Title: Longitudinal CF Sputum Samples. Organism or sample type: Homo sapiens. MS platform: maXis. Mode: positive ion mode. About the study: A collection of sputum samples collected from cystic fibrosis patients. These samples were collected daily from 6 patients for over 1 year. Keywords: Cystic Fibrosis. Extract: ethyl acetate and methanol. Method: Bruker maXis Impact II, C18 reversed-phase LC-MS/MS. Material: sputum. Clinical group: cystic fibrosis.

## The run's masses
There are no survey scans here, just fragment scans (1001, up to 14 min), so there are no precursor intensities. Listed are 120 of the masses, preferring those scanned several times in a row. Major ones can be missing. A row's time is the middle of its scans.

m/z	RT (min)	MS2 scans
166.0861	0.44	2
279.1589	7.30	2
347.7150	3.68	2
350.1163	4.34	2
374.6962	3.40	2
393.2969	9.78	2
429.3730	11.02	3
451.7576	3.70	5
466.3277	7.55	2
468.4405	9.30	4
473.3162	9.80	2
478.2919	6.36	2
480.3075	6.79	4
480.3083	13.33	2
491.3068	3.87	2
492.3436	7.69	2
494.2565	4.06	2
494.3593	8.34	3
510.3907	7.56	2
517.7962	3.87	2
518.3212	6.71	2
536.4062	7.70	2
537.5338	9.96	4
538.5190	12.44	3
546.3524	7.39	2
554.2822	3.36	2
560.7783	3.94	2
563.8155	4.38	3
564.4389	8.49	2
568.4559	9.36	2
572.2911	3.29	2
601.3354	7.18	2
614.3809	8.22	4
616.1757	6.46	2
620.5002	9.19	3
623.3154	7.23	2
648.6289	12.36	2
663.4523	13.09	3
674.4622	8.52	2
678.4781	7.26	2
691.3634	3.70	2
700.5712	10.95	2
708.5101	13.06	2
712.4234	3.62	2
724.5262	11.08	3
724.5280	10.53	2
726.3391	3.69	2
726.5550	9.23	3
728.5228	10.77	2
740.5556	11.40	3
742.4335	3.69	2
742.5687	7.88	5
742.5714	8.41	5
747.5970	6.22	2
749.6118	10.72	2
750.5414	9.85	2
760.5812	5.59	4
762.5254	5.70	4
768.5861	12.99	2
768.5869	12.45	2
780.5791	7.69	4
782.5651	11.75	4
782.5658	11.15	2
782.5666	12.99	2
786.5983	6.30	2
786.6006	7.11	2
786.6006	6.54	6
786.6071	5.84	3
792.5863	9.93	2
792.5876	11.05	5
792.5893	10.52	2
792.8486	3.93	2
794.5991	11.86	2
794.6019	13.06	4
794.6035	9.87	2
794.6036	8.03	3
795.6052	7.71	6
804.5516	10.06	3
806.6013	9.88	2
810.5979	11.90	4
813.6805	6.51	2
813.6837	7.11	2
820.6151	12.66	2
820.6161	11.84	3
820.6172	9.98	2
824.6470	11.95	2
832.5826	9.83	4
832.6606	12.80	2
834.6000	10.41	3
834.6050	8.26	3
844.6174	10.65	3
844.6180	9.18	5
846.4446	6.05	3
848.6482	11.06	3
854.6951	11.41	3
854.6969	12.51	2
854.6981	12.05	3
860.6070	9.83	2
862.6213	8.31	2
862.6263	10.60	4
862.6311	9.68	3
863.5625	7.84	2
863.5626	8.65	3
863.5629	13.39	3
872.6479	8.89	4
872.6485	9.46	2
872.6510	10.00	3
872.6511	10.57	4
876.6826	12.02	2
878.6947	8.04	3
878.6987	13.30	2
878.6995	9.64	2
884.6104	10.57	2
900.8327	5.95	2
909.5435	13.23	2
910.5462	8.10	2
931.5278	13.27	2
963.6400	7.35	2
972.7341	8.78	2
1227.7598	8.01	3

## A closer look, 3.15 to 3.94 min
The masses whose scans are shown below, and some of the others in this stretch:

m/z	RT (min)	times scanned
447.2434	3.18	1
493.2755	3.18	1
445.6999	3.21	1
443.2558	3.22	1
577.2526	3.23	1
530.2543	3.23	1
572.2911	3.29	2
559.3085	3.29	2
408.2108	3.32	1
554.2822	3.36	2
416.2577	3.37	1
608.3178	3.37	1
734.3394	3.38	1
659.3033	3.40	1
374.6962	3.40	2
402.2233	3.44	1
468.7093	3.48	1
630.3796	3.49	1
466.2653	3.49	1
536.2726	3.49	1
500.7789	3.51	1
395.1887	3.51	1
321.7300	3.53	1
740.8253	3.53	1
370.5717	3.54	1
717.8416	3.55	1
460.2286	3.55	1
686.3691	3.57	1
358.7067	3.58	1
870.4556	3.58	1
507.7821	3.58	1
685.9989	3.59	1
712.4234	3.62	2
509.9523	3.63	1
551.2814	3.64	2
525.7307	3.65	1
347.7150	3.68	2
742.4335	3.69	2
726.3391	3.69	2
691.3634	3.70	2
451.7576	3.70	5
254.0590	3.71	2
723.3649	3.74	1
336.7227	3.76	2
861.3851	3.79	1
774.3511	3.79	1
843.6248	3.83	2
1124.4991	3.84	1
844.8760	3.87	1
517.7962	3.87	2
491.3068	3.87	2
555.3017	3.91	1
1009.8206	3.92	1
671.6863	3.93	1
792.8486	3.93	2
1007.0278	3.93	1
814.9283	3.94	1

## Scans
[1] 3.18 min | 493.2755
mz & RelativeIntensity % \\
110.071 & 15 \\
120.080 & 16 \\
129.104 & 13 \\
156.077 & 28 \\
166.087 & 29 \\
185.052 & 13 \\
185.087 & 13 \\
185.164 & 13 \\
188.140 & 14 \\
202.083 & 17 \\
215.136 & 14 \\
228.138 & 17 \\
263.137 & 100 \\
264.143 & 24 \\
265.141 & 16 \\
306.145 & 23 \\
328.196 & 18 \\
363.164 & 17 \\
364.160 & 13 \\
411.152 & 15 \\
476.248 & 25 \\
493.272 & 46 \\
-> Losses from the precursor: NH3 to 476.248. No formula scored well. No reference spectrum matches.

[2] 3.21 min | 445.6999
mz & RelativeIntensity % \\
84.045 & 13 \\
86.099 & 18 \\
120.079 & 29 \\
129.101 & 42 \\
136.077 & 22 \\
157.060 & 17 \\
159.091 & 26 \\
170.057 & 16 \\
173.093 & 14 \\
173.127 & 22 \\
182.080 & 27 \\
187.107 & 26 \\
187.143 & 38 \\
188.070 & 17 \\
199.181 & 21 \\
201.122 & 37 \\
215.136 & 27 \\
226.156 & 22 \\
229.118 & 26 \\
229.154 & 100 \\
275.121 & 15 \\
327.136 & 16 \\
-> Small ions: 84.045 C4H6NO+. No formula scored well. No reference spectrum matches.

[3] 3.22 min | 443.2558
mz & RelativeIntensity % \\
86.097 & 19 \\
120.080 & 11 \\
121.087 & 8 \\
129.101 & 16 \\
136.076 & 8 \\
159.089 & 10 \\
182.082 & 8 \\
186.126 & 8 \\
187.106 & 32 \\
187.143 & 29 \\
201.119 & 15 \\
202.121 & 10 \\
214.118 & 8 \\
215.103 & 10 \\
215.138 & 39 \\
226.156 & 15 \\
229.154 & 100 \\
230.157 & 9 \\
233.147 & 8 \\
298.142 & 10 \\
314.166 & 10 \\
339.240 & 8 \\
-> Small ions: 86.097 C5H12N+. Candidate ion formulas, none certain: C22H39N2O5S+ 0.09. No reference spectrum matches.

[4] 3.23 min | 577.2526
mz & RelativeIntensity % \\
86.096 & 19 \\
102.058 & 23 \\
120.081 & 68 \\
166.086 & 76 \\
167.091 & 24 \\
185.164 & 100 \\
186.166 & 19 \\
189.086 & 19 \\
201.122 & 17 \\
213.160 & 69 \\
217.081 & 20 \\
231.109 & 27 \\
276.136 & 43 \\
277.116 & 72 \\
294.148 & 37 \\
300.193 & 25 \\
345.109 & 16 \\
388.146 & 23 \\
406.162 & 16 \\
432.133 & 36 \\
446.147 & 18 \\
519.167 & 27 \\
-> Ion formula probably C25H38N4NaO10+. This ion alone may not settle the call. (p = 0.82).
Peaks: m/z 519.167 C21H28N4NaO10+; m/z 446.147 C22H24NO9+; m/z 388.146 C17H23N3NaO6+; m/z 185.164 C10H21N2O+; m/z 166.086 C9H12NO2+; m/z 120.081 C8H10N+; m/z 86.096 C5H12N+

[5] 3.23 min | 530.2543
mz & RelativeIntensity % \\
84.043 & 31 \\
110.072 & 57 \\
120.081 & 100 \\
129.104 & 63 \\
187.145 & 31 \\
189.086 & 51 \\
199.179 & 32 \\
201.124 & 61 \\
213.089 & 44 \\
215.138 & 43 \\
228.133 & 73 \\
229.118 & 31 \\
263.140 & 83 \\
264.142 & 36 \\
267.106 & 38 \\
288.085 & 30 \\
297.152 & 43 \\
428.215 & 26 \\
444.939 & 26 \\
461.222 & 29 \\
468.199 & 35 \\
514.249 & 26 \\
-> Small ions: 120.081 C8H10N+. No formula scored well. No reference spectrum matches.

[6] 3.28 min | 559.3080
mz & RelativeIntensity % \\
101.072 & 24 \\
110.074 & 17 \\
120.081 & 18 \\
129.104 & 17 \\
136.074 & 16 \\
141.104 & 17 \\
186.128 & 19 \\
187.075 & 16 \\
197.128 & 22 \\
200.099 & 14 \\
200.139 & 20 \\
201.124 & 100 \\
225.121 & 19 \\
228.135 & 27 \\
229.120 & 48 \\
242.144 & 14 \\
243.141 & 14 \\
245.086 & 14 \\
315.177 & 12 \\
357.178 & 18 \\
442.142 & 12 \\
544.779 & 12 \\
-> Ion formula probably C24H43N6O9+. A better scan would help confirm this. (p = 0.73).
Peaks: m/z 357.178 C15H25N4O6+; m/z 242.144 C6H20N5O5+; m/z 228.135 C10H18N3O3+; m/z 201.124 C9H17N2O3+; m/z 200.139 C9H18N3O2+; m/z 197.128 C10H17N2O2+; m/z 187.075 C12H11O2+; m/z 186.128 C13H16N+; m/z 120.081 C8H10N+; m/z 101.072 C4H9N2O+

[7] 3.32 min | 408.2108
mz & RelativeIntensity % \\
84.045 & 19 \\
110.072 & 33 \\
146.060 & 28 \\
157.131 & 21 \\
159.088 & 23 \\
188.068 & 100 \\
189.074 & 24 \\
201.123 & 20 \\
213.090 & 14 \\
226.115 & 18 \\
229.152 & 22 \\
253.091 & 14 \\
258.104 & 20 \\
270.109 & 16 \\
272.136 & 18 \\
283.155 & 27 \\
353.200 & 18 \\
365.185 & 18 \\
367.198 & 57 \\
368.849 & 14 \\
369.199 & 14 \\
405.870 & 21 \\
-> Ion formula probably C18H31N3NaO6+. This ion alone may not settle the call. (p = 0.83).
Peaks: m/z 283.155 C15H23O5+; m/z 272.136 C13H19N3NaO2+; m/z 270.109 C11H16N3O5+; m/z 258.104 C8H17N3NaO5+; m/z 229.152 C9H22N2NaO3+; m/z 226.115 C8H17N3NaO3+; m/z 146.060 C9H8NO+; m/z 110.072 C5H8N3+; m/z 84.045 C4H6NO+

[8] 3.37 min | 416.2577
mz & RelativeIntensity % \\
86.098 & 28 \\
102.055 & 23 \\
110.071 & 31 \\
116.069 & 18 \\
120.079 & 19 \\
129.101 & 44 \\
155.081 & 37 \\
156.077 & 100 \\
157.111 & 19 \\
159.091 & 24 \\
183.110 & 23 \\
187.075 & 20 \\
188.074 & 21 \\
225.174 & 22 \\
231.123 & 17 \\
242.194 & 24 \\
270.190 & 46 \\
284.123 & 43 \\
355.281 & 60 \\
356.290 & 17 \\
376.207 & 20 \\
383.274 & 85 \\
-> Small ions: 116.069 C5H10NO2+, 102.055 C4H8NO2+. No formula scored well. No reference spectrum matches.

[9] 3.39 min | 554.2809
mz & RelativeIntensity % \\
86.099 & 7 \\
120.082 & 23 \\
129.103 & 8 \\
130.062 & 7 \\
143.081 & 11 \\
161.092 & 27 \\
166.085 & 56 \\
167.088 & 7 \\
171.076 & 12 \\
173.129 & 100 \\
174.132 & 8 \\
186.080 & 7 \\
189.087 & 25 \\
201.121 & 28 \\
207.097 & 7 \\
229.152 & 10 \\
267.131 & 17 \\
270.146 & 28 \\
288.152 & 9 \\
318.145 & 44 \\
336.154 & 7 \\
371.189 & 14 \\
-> C25H40N5O9+; most likely C25H39N5O9 as [M+H]+. No structure assigned. (p = 0.84).
Peaks: m/z 318.145 C16H20N3O4+; m/z 270.146 C12H20N3O4+; m/z 207.097 C7H15N2O5+; m/z 189.087 C7H13N2O4+; m/z 173.129 C8H17N2O2+; m/z 171.076 C7H11N2O3+; m/z 166.085 C9H12NO2+; m/z 161.092 C6H13N2O3+; m/z 143.081 C6H11N2O2+; m/z 130.062 C4H8N3O2+; m/z 129.103 C6H13N2O+; m/z 120.082 C8H10N+
Ranked candidates for C25H39N5O9 [M+H]+: CC(C)CC(NC(=O)C(N)CO)C(=O)NC(CO)C(=O)NC(C(=O)NC(Cc1ccccc1)C(=O)O)C(C)O (in silico) 0.07; CCC(C)C(NC(=O)C(N)CO)C(=O)NC(CO)C(=O)NC(C(=O)NC(Cc1ccccc1)C(=O)O)C(C)O (in silico) 0.04; other 0.89

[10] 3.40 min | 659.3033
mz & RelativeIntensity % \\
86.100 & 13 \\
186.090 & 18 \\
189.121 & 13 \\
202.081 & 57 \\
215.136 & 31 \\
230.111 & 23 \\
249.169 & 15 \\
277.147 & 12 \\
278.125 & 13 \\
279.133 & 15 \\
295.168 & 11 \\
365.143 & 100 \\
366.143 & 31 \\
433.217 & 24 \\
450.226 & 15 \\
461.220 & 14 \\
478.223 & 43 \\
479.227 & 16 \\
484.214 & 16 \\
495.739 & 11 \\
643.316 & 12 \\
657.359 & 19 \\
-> C31H43N6O10+; most likely C31H42N6O10 as [M+H]+. No structure assigned. A better scan would help confirm this. (p = 0.87).
Peaks: m/z 202.081 C7H12N3O4+

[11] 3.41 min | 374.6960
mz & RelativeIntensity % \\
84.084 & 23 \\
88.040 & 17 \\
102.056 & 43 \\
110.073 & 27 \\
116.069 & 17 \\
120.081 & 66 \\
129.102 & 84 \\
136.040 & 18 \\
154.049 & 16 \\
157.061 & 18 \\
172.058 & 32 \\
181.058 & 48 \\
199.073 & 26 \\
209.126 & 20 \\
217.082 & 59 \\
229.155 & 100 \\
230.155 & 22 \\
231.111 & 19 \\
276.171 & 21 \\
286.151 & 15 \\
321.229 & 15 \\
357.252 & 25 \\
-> Small ions: 120.081 C8H10N+, 88.040 C3H6NO2+. No formula scored well. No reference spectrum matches.

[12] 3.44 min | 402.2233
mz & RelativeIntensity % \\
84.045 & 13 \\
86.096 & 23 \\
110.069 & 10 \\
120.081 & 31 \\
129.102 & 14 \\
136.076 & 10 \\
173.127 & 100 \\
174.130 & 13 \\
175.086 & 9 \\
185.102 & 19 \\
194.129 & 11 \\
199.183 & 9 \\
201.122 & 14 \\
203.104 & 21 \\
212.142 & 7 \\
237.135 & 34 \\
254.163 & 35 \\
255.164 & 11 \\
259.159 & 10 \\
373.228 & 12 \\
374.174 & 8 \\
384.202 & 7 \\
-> Ion formula probably C18H32N3O7+. A better scan would help confirm this. (p = 0.81).
Peaks: m/z 212.142 C15H18N+; m/z 203.104 C8H15N2O4+; m/z 201.122 C9H17N2O3+; m/z 194.129 C10H16N3O+; m/z 175.086 C10H11N2O+; m/z 173.127 C8H17N2O2+; m/z 136.076 C8H10NO+; m/z 129.102 C6H13N2O+; m/z 120.081 C8H10N+; m/z 86.096 C5H12N+; m/z 84.045 C4H6NO+

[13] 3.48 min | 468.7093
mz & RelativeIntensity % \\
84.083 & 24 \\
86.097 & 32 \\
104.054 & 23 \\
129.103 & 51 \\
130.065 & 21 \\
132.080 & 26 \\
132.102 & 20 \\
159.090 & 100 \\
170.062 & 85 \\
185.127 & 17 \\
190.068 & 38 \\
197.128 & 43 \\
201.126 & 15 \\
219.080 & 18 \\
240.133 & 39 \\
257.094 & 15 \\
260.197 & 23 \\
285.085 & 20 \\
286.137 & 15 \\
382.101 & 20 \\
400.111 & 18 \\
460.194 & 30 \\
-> Small ions: 130.065 C9H8N+, 86.097 C5H12N+. No formula scored well. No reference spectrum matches.

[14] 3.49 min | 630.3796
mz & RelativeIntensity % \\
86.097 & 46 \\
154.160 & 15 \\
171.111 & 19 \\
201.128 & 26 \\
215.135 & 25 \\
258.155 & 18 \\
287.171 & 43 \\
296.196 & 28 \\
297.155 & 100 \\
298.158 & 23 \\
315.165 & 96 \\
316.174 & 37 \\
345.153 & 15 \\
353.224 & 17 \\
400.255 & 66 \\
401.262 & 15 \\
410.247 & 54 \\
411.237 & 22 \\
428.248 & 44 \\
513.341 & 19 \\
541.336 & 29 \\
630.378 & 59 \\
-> Ion formula probably C28H52N7O9+. (p = 0.53).
Peaks: m/z 630.378 precursor; m/z 541.336 C25H45N6O7+; m/z 513.341 C24H45N6O6+; m/z 410.247 C17H36N3O8+; m/z 296.196 C15H26N3O3+; m/z 287.171 C12H23N4O4+; m/z 258.155 C10H20N5O3+; m/z 201.128 C14H17O+; m/z 154.160 C10H20N+; m/z 86.097 C5H12N+

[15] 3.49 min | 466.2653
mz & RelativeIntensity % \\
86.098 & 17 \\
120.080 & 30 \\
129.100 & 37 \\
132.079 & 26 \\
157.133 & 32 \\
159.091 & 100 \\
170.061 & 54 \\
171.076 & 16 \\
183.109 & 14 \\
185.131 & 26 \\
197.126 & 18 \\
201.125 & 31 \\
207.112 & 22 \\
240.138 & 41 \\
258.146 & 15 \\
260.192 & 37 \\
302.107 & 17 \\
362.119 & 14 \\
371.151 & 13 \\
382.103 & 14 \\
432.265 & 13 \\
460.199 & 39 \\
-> Ion formula probably C22H36N5O6+. A better scan would help confirm this. (p = 0.77).
Peaks: m/z 302.107 C10H16N5O6+; m/z 258.146 C11H20N3O4+; m/z 240.138 C16H18NO+; m/z 207.112 C11H15N2O2+; m/z 185.131 C14H17+; m/z 183.109 C4H15N4O4+; m/z 171.076 C7H11N2O3+; m/z 170.061 C11H8NO+; m/z 159.091 C10H11N2+; m/z 157.133 C8H17N2O+; m/z 120.080 C8H10N+

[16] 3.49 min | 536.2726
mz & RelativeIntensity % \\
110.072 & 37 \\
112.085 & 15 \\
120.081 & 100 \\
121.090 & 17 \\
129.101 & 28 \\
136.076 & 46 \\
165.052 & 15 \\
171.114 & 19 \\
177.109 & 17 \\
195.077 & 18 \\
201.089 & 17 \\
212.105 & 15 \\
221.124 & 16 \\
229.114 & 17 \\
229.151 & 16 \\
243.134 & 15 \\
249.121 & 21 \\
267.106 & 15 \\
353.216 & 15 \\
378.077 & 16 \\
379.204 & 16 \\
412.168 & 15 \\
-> Ion formula probably C25H38N5O8+. A better scan would help confirm this. (p = 0.77).
Peaks: m/z 412.168 C18H26N3O8+; m/z 243.134 C11H19N2O4+; m/z 229.114 C5H17N4O6+; m/z 221.124 C7H17N4O4+; m/z 195.077 C9H11N2O3+; m/z 171.114 C8H15N2O2+; m/z 165.052 C4H9N2O5+; m/z 136.076 C8H10NO+; m/z 129.101 C6H13N2O+; m/z 120.081 C8H10N+

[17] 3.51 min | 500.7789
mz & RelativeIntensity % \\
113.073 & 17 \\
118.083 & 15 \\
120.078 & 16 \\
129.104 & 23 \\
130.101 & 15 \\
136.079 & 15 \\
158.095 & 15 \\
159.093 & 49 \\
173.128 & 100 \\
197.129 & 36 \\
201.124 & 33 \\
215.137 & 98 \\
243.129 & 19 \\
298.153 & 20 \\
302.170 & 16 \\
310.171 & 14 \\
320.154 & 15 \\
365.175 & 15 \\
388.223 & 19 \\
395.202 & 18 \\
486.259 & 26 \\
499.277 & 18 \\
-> Small ions: 129.104 C6H13N2O+. No formula scored well. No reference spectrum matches.

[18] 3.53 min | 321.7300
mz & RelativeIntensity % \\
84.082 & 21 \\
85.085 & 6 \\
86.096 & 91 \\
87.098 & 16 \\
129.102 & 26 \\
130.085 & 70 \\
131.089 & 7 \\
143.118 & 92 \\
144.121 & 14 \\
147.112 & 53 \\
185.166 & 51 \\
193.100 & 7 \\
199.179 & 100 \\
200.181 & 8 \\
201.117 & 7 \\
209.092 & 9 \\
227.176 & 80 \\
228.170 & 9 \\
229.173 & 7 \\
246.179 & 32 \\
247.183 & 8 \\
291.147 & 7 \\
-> Small ions: 86.096 C5H12N+, 84.082 C5H10N+. No formula scored well. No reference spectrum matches.

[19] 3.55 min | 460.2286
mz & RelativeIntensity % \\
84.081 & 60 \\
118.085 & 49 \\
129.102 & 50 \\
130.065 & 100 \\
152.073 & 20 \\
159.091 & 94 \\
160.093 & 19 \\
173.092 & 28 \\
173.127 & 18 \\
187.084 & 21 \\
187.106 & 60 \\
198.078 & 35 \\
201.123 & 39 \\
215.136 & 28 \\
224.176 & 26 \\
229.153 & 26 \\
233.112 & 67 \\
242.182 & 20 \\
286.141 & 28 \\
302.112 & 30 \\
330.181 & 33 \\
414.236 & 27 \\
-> Small ions: 118.085 C5H12NO2+, 84.081 C5H10N+. No formula scored well. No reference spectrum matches.

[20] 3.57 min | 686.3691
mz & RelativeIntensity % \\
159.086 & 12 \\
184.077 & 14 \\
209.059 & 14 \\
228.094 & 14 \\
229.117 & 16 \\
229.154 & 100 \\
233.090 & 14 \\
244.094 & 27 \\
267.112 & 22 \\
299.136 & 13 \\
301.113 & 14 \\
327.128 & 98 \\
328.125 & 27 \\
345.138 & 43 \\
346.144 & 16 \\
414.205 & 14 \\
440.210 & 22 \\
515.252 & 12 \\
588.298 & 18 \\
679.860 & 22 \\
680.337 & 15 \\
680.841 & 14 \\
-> Ion formula probably C30H52N7O11+. A better scan would help confirm this. (p = 0.72).
Peaks: m/z 414.205 C15H32N3O10+; m/z 267.112 C16H15N2O2+; m/z 229.154 C11H21N2O3+

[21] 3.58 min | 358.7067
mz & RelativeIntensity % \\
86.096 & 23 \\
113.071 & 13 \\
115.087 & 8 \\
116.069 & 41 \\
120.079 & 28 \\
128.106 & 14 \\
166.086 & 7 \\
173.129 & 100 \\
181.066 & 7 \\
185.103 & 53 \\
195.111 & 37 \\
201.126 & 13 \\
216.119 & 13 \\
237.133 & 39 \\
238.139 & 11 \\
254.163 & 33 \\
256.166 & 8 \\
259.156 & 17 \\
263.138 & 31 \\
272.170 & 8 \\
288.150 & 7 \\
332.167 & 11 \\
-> Small ions: 116.069 C5H10NO2+, 115.087 C5H11N2O+, 113.071 C5H9N2O+, 86.096 C5H12N+. No formula scored well. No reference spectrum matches.

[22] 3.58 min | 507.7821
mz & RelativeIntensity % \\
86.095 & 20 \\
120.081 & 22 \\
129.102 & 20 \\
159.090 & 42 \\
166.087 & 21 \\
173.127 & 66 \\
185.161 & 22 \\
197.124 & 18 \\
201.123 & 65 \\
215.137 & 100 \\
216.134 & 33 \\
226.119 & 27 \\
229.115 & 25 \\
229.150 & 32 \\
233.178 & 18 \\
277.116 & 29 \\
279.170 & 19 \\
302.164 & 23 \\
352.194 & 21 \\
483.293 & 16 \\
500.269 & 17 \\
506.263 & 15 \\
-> Small ions: 120.081 C8H10N+, 86.095 C5H12N+. No formula scored well. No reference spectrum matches.

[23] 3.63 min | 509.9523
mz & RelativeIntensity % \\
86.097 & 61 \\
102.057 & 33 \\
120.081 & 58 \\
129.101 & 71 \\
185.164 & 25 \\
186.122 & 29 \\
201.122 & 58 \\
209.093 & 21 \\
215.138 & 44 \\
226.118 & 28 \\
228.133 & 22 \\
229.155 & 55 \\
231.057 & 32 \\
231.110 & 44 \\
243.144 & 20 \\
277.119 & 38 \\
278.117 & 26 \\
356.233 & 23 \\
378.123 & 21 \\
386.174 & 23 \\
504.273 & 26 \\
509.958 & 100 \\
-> Small ions: 120.081 C8H10N+, 86.097 C5H12N+. No formula scored well. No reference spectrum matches.

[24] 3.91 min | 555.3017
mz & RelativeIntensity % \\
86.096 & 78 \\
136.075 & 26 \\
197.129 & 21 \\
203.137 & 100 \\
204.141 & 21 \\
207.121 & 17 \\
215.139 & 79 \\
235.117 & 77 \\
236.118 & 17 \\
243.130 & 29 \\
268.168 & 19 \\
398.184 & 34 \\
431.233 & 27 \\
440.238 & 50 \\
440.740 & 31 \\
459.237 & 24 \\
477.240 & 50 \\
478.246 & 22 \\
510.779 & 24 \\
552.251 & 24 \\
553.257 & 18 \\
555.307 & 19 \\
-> Small ions: 86.096 C5H12N+. No formula scored well. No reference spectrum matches.

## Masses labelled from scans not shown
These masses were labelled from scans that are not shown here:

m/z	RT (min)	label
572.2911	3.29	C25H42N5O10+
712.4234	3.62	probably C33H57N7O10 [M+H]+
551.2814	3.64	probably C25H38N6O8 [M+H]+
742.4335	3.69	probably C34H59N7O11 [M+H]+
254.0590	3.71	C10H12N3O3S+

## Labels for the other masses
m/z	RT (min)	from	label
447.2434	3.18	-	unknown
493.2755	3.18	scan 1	unknown
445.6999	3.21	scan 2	unknown
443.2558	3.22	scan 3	unknown
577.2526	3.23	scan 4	tentatively C25H38N4NaO10+
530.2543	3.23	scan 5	unknown
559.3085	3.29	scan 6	tentatively C24H43N6O9+
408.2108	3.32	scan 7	tentatively C18H31N3NaO6+
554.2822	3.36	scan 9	probably C25H39N5O9 [M+H]+
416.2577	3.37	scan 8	unknown
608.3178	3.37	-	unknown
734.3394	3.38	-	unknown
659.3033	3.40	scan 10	probably C31H42N6O10 [M+H]+
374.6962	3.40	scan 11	unknown
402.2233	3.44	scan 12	tentatively C18H32N3O7+
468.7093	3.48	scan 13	unknown
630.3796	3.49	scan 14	tentatively C28H52N7O9+
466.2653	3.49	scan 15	tentatively C22H36N5O6+
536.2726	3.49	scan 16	tentatively C25H38N5O8+
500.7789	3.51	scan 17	unknown
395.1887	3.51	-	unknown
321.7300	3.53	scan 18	unknown
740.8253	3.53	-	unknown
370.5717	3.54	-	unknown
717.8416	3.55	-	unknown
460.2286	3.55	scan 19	unknown
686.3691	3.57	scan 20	tentatively C30H52N7O11+
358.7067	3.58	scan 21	unknown
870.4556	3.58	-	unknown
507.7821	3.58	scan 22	unknown
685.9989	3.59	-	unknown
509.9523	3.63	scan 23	unknown
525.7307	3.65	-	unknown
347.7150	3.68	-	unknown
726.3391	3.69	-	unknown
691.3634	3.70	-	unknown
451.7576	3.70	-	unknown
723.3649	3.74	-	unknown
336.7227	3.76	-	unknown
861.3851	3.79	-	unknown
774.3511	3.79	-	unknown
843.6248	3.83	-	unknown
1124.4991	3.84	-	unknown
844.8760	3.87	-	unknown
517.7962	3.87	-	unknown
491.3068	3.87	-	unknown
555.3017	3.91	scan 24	unknown
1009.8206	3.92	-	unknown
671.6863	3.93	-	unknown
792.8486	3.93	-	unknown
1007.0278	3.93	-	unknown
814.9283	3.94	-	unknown